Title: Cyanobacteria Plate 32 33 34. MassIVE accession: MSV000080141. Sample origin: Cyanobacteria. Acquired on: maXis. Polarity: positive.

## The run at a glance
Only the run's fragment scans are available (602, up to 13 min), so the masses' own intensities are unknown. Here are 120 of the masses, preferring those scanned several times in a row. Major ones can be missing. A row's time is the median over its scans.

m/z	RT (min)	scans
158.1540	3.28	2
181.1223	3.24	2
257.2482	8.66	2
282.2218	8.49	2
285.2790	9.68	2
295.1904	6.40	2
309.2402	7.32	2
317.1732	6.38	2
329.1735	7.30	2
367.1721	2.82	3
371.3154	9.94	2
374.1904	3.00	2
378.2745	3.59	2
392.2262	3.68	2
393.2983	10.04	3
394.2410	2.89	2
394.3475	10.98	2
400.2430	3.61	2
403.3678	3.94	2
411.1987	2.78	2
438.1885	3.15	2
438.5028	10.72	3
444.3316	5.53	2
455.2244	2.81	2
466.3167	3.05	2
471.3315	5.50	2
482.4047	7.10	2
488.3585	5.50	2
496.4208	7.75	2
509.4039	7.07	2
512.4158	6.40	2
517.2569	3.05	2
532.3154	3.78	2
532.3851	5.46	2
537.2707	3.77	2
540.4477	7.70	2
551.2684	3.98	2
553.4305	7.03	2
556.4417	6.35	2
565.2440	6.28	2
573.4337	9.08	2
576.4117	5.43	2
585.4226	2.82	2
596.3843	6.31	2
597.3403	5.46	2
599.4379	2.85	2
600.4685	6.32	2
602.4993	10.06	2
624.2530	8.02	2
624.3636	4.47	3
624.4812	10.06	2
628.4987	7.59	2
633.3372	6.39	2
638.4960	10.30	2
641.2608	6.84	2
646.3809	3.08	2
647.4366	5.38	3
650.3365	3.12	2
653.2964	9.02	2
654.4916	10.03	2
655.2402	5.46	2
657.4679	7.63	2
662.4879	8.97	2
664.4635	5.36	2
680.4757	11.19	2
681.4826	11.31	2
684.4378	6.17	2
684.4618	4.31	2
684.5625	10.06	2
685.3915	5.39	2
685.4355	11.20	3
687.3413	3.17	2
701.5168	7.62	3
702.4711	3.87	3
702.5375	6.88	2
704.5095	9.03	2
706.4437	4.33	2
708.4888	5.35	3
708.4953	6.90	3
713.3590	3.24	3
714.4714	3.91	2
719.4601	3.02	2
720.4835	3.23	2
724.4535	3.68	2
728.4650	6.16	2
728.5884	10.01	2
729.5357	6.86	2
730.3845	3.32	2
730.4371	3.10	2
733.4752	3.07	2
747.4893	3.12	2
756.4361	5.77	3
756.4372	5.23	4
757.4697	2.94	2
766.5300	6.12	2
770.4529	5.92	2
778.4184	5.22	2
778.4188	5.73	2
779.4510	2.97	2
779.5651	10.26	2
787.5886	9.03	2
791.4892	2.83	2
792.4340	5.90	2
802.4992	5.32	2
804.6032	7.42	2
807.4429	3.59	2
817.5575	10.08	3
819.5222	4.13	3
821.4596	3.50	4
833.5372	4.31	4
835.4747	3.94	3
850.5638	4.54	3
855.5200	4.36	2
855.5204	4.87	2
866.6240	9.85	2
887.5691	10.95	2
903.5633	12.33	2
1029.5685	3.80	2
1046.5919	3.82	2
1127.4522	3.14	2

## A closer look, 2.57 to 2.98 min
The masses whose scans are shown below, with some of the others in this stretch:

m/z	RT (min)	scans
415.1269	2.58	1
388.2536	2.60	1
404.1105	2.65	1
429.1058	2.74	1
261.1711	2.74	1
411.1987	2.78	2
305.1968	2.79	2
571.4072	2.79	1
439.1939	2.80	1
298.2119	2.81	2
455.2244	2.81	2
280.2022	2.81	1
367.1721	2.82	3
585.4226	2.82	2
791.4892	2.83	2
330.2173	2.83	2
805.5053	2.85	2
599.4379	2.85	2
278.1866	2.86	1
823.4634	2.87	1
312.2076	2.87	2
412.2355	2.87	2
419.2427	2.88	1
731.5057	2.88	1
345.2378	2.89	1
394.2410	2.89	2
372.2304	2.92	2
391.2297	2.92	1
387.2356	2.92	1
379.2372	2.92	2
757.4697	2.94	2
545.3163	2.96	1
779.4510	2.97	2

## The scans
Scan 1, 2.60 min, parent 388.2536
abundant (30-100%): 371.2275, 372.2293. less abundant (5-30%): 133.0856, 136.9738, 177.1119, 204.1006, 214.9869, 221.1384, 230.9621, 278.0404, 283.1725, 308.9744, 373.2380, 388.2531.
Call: Ion formula probably C16H38NO9+. This ion alone may not settle the call. (p = 0.80).
Fragment ions: m/z 388.2531 precursor; m/z 371.2275 C16H35O9+ loss of NH3; m/z 204.1006 C12H14NO2+; m/z 177.1119 C8H17O4+; m/z 133.0856 C6H13O3+

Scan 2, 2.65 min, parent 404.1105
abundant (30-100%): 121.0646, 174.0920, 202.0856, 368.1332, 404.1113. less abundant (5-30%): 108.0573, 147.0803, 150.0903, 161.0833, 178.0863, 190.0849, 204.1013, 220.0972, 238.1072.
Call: Losses from the precursor: HCl to 368.1332. No formula scored well. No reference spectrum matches.

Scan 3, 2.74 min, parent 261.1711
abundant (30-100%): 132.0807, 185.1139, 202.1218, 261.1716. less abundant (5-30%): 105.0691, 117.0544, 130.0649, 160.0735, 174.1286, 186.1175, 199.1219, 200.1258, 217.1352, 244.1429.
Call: Ion formula probably C14H21N4O+. (p = 0.58).
Fragment ions: m/z 261.1716 precursor; m/z 244.1429 C14H18N3O+ loss of NH3; m/z 202.1218 C13H16NO+ loss of CH5N3; m/z 199.1219 C13H15N2+ loss of CH6N2O; m/z 174.1286 C12H16N+ loss of C2H5N3O; m/z 160.0735 C8H8N4+•; m/z 132.0807 C9H10N+; m/z 130.0649 C9H8N+; m/z 105.0691 C8H9+

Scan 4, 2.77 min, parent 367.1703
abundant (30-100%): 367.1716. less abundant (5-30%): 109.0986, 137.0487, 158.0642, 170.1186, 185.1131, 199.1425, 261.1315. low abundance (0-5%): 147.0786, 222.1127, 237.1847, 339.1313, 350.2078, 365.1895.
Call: Small ions: 170.1186 C9H16NO2+. No formula scored well. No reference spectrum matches.

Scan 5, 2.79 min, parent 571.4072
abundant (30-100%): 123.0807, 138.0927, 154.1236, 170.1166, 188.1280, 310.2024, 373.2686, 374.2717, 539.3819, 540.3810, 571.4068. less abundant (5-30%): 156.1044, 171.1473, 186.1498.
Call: C29H55N4O7+; most likely C29H54N4O7 as [M+H]+. No structure assigned. (p = 0.96).
Fragment ions: m/z 571.4068 precursor; m/z 539.3819 C28H51N4O6+ loss of CH4O; m/z 373.2686 C19H37N2O5+; m/z 310.2024 C17H28NO4+; m/z 188.1280 C9H18NO3+; m/z 186.1498 C10H20NO2+; m/z 170.1166 C9H16NO2+; m/z 154.1236 C9H16NO+; m/z 123.0807 C8H11O+

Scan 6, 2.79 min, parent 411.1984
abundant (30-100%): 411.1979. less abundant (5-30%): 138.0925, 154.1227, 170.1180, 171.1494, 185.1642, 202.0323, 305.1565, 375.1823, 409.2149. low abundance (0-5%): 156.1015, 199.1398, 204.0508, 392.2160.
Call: Small ions: 170.1180 C9H16NO2+. No formula scored well. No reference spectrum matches.

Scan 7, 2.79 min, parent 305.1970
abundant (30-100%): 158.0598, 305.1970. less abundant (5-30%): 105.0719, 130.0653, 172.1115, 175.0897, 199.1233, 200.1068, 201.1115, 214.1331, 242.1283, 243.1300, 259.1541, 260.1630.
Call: Losses from the precursor: C2H6O to 259.1541. Small ions: 172.1115 C12H14N+, 130.0653 C9H8N+. No formula scored well. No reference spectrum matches.

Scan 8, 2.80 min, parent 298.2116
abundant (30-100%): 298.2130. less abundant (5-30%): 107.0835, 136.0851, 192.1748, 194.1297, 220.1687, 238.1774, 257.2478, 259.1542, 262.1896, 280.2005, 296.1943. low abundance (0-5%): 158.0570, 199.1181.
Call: Losses from the precursor: H2O to 280.2005, 2 H2O to 262.1896. No formula scored well. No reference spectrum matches.

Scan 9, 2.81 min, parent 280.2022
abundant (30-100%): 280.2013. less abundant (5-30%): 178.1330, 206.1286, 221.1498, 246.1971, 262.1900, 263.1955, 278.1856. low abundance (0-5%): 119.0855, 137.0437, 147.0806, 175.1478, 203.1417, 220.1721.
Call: Ion formula probably C15H26N3O2+. (p = 0.60).
Fragment ions: m/z 280.2013 precursor; m/z 262.1900 C15H24N3O+ loss of H2O; m/z 206.1286 C11H16N3O+ loss of C4H10O; m/z 178.1330 C10H16N3+; m/z 175.1478 C13H19+; m/z 147.0806 C10H11O+; m/z 119.0855 C9H11+

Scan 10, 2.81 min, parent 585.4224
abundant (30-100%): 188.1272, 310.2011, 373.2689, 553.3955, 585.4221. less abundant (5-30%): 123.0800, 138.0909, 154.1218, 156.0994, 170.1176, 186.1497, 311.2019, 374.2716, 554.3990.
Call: [M+H]+ of C30H56N4O7; a weak lead is CCC(C)C(C(CC(=O)N1CCCC1C(OC)C(C)C(=O)O)OC)N(C)C(=O)C(NC(=O)C(NC)C(C)C)C(C)C or something close to it. (p = 0.52).
Candidates for C30H56N4O7 [M+H]+, with the chance of each: 0.41 CCC(C)C(C(CC(=O)N1CCCC1C(OC)C(C)C(=O)O)OC)N(C)C(=O)C(NC(=O)C(NC)C(C)C)C(C)C; 0.05 CCC(C)C(C(CC(=O)N1CCCC1C(OC)C(C)C(=O)O)OC)N(C)C(=O)C(NC(=O)C(C)(C)N(C)C)C(C)C; 0.54 something else
Fragment ions: m/z 585.4221 precursor; m/z 553.3955 C29H53N4O6+ loss of CH4O; m/z 373.2689 C19H37N2O5+; m/z 310.2011 C17H28NO4+; m/z 188.1272 C9H18NO3+; m/z 186.1497 C10H20NO2+; m/z 170.1176 C9H16NO2+; m/z 154.1218 C9H16NO+; m/z 138.0909 C8H12NO+; m/z 123.0800 C8H11O+

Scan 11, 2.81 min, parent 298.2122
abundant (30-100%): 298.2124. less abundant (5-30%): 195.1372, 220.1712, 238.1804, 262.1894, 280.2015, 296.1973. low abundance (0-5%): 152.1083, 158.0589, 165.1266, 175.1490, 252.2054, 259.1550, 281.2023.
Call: Losses from the precursor: H2O to 280.2015, 2 H2O to 262.1894, CH2O2 to 252.2054. No formula scored well. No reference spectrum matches.

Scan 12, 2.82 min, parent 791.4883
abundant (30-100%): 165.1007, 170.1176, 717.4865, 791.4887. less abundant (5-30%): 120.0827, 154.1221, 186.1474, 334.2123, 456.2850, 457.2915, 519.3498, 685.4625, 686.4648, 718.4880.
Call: Losses from the precursor: C2H2O3 to 717.4865. No formula scored well. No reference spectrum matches.

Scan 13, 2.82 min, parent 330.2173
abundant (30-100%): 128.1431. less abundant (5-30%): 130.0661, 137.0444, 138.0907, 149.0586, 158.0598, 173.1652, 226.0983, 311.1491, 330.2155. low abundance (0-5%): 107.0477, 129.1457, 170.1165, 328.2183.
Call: Ion formula probably C19H28N3O2+. This ion alone may not settle the call. (p = 0.75).
Fragment ions: m/z 330.2155 precursor; m/z 173.1652 C9H21N2O+; m/z 158.0598 C10H8NO+; m/z 138.0907 C8H12NO+; m/z 130.0661 C9H8N+; m/z 128.1431 C8H18N+

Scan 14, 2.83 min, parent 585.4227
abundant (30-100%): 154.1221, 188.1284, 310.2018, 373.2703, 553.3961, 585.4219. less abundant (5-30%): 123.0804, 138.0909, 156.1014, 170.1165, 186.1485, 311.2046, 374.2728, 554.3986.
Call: [M+H]+ of C30H56N4O7; a weak lead is CCC(C)C(C(CC(=O)N1CCCC1C(OC)C(C)C(=O)O)OC)N(C)C(=O)C(NC(=O)C(NC)C(C)C)C(C)C or something close to it. (p = 0.52).
Candidates for C30H56N4O7 [M+H]+, with the chance of each: 0.41 CCC(C)C(C(CC(=O)N1CCCC1C(OC)C(C)C(=O)O)OC)N(C)C(=O)C(NC(=O)C(NC)C(C)C)C(C)C; 0.05 CCC(C)C(C(CC(=O)N1CCCC1C(OC)C(C)C(=O)O)OC)N(C)C(=O)C(NC(=O)C(C)(C)N(C)C)C(C)C; 0.54 something else
Fragment ions: m/z 585.4219 precursor; m/z 553.3961 C29H53N4O6+ loss of CH4O; m/z 373.2703 C19H37N2O5+; m/z 310.2018 C17H28NO4+; m/z 188.1284 C9H18NO3+; m/z 186.1485 C10H20NO2+; m/z 170.1165 C9H16NO2+; m/z 156.1014 C8H14NO2+; m/z 154.1221 C9H16NO+; m/z 138.0909 C8H12NO+; m/z 123.0804 C8H11O+

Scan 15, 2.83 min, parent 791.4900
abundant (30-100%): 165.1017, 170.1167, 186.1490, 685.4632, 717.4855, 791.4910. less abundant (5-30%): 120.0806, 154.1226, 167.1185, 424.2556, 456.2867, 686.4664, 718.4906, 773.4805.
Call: Losses from the precursor: H2O to 773.4805, C2H2O3 to 717.4855. Small ions: 167.1185 C9H15N2O+, 120.0806 C8H10N+. No formula scored well. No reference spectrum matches.

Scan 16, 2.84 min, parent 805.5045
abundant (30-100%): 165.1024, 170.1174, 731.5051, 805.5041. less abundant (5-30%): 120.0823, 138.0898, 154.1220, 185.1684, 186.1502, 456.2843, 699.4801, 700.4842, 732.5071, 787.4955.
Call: Losses from the precursor: H2O to 787.4955, C2H2O3 to 731.5051. No formula scored well. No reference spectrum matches.

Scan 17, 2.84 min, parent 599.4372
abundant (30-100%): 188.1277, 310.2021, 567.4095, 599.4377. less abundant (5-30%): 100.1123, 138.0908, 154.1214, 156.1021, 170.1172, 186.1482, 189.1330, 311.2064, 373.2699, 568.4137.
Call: [M+H]+ of C31H58N4O7; a weak lead is CCC(C)C(C(CC(=O)N1CCCC1C(OC)C(C)C(=O)O)OC)N(C)C(=O)C(NC(=O)C(C(C)C)N(C)C)C(C)C or something close to it. (p = 0.70).
Fragment ions: m/z 599.4377 precursor; m/z 567.4095 C30H55N4O6+ loss of CH4O; m/z 373.2699 C19H37N2O5+; m/z 310.2021 C17H28NO4+; m/z 188.1277 C9H18NO3+; m/z 186.1482 C10H20NO2+; m/z 170.1172 C9H16NO2+; m/z 156.1021 C8H14NO2+; m/z 138.0908 C8H12NO+; m/z 100.1123 C6H14N+

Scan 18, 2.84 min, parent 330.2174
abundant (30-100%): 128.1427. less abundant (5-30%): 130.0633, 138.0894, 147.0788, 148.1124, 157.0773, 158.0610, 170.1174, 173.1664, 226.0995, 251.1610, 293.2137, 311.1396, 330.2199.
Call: Ion formula probably C19H28N3O2+. This ion alone may not settle the call. (p = 0.81).
Fragment ions: m/z 330.2199 precursor; m/z 226.0995 C15H14O2+•; m/z 170.1174 C9H16NO2+; m/z 158.0610 C10H8NO+; m/z 148.1124 C10H14N+; m/z 147.0788 C8H9N3+•; m/z 128.1427 C8H18N+

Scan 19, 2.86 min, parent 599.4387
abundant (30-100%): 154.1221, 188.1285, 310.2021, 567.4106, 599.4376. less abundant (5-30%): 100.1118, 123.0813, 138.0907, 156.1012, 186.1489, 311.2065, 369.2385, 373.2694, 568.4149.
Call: Likely CCC(C)C(C(CC(=O)N1CCCC1C(OC)C(C)C(=O)O)OC)N(C)C(=O)C(NC(=O)C(C(C)C)N(C)C)C(C)C or a close isomer (C31H58N4O7, [M+H]+). (p = 0.71).
Fragment ions: m/z 599.4376 precursor; m/z 567.4106 C30H55N4O6+ loss of CH4O; m/z 373.2694 C19H37N2O5+; m/z 369.2385 C19H33N2O5+; m/z 310.2021 C17H28NO4+; m/z 188.1285 C9H18NO3+; m/z 186.1489 C10H20NO2+; m/z 156.1012 C8H14NO2+; m/z 154.1221 C9H16NO+; m/z 138.0907 C8H12NO+; m/z 123.0813 C8H11O+; m/z 100.1118 C6H14N+

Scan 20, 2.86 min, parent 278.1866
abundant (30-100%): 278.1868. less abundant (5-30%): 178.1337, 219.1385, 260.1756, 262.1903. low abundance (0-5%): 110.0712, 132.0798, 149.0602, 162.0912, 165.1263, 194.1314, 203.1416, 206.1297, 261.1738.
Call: Ion formula probably C15H24N3O2+. (p = 0.82).
Fragment ions: m/z 278.1868 precursor; m/z 260.1756 C15H22N3O+ loss of H2O; m/z 219.1385 C14H19O2+ loss of CH5N3; m/z 178.1337 C10H16N3+; m/z 162.0912 C10H12NO+; m/z 149.0602 C9H9O2+; m/z 132.0798 C9H10N+; m/z 110.0712 C5H8N3+

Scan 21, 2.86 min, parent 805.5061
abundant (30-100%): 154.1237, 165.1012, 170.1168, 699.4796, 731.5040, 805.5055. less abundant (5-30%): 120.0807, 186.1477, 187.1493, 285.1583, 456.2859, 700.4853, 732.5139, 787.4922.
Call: Losses from the precursor: H2O to 787.4922, C2H2O3 to 731.5040. Small ions: 154.1237 C9H16NO+, 120.0807 C8H10N+. No formula scored well. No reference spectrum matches.

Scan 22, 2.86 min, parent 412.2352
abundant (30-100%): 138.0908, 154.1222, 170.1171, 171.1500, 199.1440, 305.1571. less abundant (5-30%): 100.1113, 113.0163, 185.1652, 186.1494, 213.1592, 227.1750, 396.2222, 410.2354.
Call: Small ions: 171.1500 C9H19N2O+, 100.1113 C6H14N+. No formula scored well. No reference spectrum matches.

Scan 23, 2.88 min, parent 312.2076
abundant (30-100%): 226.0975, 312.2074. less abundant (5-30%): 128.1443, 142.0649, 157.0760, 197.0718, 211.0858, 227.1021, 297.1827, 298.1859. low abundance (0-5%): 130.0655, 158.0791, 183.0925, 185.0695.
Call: Composition C19H26N3O+; not identified further. (p = 0.93).
Fragment ions: m/z 312.2074 precursor; m/z 297.1827 C18H23N3O+•; m/z 226.0975 C13H12N3O+ loss of C6H14; m/z 211.0858 C13H11N2O+; m/z 197.0718 C12H9N2O+; m/z 183.0925 C12H11N2+; m/z 157.0760 C10H9N2+; m/z 142.0649 C10H8N+; m/z 130.0655 C9H8N+; m/z 128.1443 C8H18N+

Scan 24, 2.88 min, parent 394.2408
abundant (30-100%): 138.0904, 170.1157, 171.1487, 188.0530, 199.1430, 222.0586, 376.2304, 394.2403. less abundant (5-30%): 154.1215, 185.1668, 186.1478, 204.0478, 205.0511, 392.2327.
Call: Ion formula probably C22H36NO3S+. A better scan would help confirm this.

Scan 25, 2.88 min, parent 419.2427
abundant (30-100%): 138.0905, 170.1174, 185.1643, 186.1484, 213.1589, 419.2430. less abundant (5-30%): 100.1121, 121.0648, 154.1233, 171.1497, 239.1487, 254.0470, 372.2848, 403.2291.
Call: Small ions: 171.1497 C9H19N2O+, 154.1233 C9H16NO+, 100.1121 C6H14N+. No formula scored well. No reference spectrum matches.

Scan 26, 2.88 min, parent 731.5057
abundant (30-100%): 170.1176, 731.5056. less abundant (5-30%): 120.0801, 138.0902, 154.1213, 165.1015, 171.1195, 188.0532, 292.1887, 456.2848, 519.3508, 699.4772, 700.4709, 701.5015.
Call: Ion formula probably C39H67N6O7+. (p = 0.58).
Fragment ions: m/z 731.5056 precursor; m/z 699.4772 C38H63N6O6+ loss of CH4O; m/z 456.2848 C26H38N3O4+; m/z 188.0532 C5H8N4O4+•; m/z 170.1176 C9H16NO2+; m/z 165.1015 C9H13N2O+; m/z 120.0801 C8H10N+

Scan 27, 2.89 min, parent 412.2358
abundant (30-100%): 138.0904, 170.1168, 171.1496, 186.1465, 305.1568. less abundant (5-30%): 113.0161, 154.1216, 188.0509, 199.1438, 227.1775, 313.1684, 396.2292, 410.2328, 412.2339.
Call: Small ions: 171.1496 C9H19N2O+. No formula scored well. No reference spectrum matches.

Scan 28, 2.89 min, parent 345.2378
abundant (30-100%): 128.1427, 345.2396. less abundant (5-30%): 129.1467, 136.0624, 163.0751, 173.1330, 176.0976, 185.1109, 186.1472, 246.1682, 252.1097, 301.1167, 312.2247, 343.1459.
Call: Small ions: 173.1330 C13H17+, 128.1427 C8H18N+. Candidate ion formulas, none certain: C17H33N2O5+, score 0.09. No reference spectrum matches.

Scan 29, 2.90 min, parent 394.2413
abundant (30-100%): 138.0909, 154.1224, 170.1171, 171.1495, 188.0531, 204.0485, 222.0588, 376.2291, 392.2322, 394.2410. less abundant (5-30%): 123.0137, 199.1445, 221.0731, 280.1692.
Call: Ion formula probably C22H36NO3S+. A better scan would help confirm this. (p = 0.82).
Fragment ions: m/z 394.2410 precursor; m/z 376.2291 C22H34NO2S+ loss of H2O; m/z 280.1692 C19H22NO+; m/z 222.0588 C11H12NO2S+; m/z 204.0485 C11H10NOS+; m/z 188.0531 C11H10NS+; m/z 170.1171 C9H16NO2+; m/z 154.1224 C9H16NO+; m/z 138.0909 C8H12NO+; m/z 123.0137 C6H5NS+•

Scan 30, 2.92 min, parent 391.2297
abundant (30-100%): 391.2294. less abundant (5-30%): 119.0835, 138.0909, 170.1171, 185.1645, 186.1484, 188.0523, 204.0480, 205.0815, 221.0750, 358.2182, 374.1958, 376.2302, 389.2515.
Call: No formula scored well. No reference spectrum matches.

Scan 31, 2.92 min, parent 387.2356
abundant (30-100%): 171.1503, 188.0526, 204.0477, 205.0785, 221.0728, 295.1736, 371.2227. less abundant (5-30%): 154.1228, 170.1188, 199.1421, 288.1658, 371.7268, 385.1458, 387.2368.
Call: Small ions: 171.1503 C9H19N2O+. No formula scored well. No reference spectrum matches.

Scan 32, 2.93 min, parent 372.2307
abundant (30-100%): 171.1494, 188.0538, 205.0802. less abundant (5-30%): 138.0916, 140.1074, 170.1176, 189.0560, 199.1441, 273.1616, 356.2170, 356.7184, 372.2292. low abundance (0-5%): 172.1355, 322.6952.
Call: Small ions: 140.1074 C8H14NO+, 138.0916 C8H12NO+. No formula scored well. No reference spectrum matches.

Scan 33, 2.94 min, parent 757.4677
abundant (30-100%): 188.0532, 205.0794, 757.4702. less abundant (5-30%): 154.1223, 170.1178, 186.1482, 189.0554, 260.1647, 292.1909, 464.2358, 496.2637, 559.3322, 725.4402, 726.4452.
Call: C40H65N6O6S+; most likely C40H64N6O6S as [M+H]+. No structure assigned. (p = 0.98).
Candidates for C40H64N6O6S [M+H]+, with the chance of each: 0.18 CCC(C)C(C(CC(=O)N1CCCC1C(OC)C(C)C(=O)NC(Cc1ccccc1)c1nccs1)OC)N(C)C(=O)C(NC(=O)C(C)(C)NC)C(C)C; 0.07 CCC(C)C(C(CC(=O)N1CCCC1C(OC)C(C)C(=O)NC(Cc1ccccc1)c1nccs1)OC)N(C)C(=O)C(NC(=O)C(C)(C)CN)C(C)C; 0.04 CCC(C)C(C(CC(=O)N1CCCC1C(OC)C(C)C(=O)NC(Cc1ccccc1)c1nccs1)OC)N(C)C(=O)C(NC(=O)C(N)C(C)C)C(C)C; 0.71 something else
Fragment ions: m/z 757.4702 precursor; m/z 725.4402 C39H61N6O5S+ loss of CH4O; m/z 559.3322 C30H47N4O4S+; m/z 496.2637 C28H38N3O3S+; m/z 464.2358 C27H34N3O2S+; m/z 292.1909 C17H26NO3+; m/z 260.1647 C16H22NO2+; m/z 205.0794 C11H13N2S+; m/z 188.0532 C11H10NS+; m/z 186.1482 C10H20NO2+; m/z 170.1178 C9H16NO2+; m/z 154.1223 C9H16NO+

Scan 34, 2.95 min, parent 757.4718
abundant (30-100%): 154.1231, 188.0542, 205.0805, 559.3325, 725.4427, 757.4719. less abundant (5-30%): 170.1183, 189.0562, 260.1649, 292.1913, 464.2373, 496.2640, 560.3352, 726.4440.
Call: C40H65N6O6S+; most likely C40H64N6O6S as [M+H]+. No structure assigned. (p = 0.98).
Candidates for C40H64N6O6S [M+H]+, with the chance of each: 0.18 CCC(C)C(C(CC(=O)N1CCCC1C(OC)C(C)C(=O)NC(Cc1ccccc1)c1nccs1)OC)N(C)C(=O)C(NC(=O)C(C)(C)NC)C(C)C; 0.07 CCC(C)C(C(CC(=O)N1CCCC1C(OC)C(C)C(=O)NC(Cc1ccccc1)c1nccs1)OC)N(C)C(=O)C(NC(=O)C(C)(C)CN)C(C)C; 0.04 CCC(C)C(C(CC(=O)N1CCCC1C(OC)C(C)C(=O)NC(Cc1ccccc1)c1nccs1)OC)N(C)C(=O)C(NC(=O)C(N)C(C)C)C(C)C; 0.71 something else
Fragment ions: m/z 757.4719 precursor; m/z 725.4427 C39H61N6O5S+ loss of CH4O; m/z 559.3325 C30H47N4O4S+; m/z 496.2640 C28H38N3O3S+; m/z 464.2373 C27H34N3O2S+; m/z 292.1913 C17H26NO3+; m/z 260.1649 C16H22NO2+; m/z 170.1183 C9H16NO2+; m/z 154.1231 C9H16NO+

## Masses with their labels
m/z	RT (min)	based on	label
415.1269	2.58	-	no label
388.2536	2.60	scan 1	tentatively C16H38NO9+
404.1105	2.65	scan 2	no label
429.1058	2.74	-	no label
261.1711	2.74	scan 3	tentatively C14H21N4O+
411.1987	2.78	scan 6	no label
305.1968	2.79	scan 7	no label
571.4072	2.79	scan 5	probably C29H54N4O7 [M+H]+
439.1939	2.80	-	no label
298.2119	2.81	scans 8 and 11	no label
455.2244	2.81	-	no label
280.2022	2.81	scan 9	tentatively C15H26N3O2+
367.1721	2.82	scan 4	no label
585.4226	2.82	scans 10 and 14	tentatively CCC(C)C(C(CC(=O)N1CCCC1C(OC)C(C)C(=O)O)OC)N(C)C(=O)C(NC(=O)C(NC)C(C)C)C(C)C or an isomer, C30H56N4O7 [M+H]+
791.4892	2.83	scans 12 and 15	no label
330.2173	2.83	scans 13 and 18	tentatively C19H28N3O2+
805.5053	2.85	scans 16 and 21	no label
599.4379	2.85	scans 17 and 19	likely CCC(C)C(C(CC(=O)N1CCCC1C(OC)C(C)C(=O)O)OC)N(C)C(=O)C(NC(=O)C(C(C)C)N(C)C)C(C)C or an isomer, C31H58N4O7 [M+H]+
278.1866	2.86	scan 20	tentatively C15H24N3O2+
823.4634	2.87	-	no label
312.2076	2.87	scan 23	C19H26N3O+
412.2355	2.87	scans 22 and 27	no label
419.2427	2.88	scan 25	no label
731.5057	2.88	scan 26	tentatively C39H67N6O7+
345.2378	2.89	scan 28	no label
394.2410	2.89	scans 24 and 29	tentatively C22H36NO3S+
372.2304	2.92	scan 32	no label
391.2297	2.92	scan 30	no label
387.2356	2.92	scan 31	no label
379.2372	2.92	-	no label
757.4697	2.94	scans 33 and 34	probably C40H64N6O6S [M+H]+
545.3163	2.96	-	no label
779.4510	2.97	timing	probably [M+Na]+ of the molecule that gives 757.4697 (C40H64N6O6S)

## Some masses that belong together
- At 2.94 min, 2 masses probably come from one molecule, C40H64N6O6S: 757.4697 [M+H]+ and 779.4510 [M+Na]+.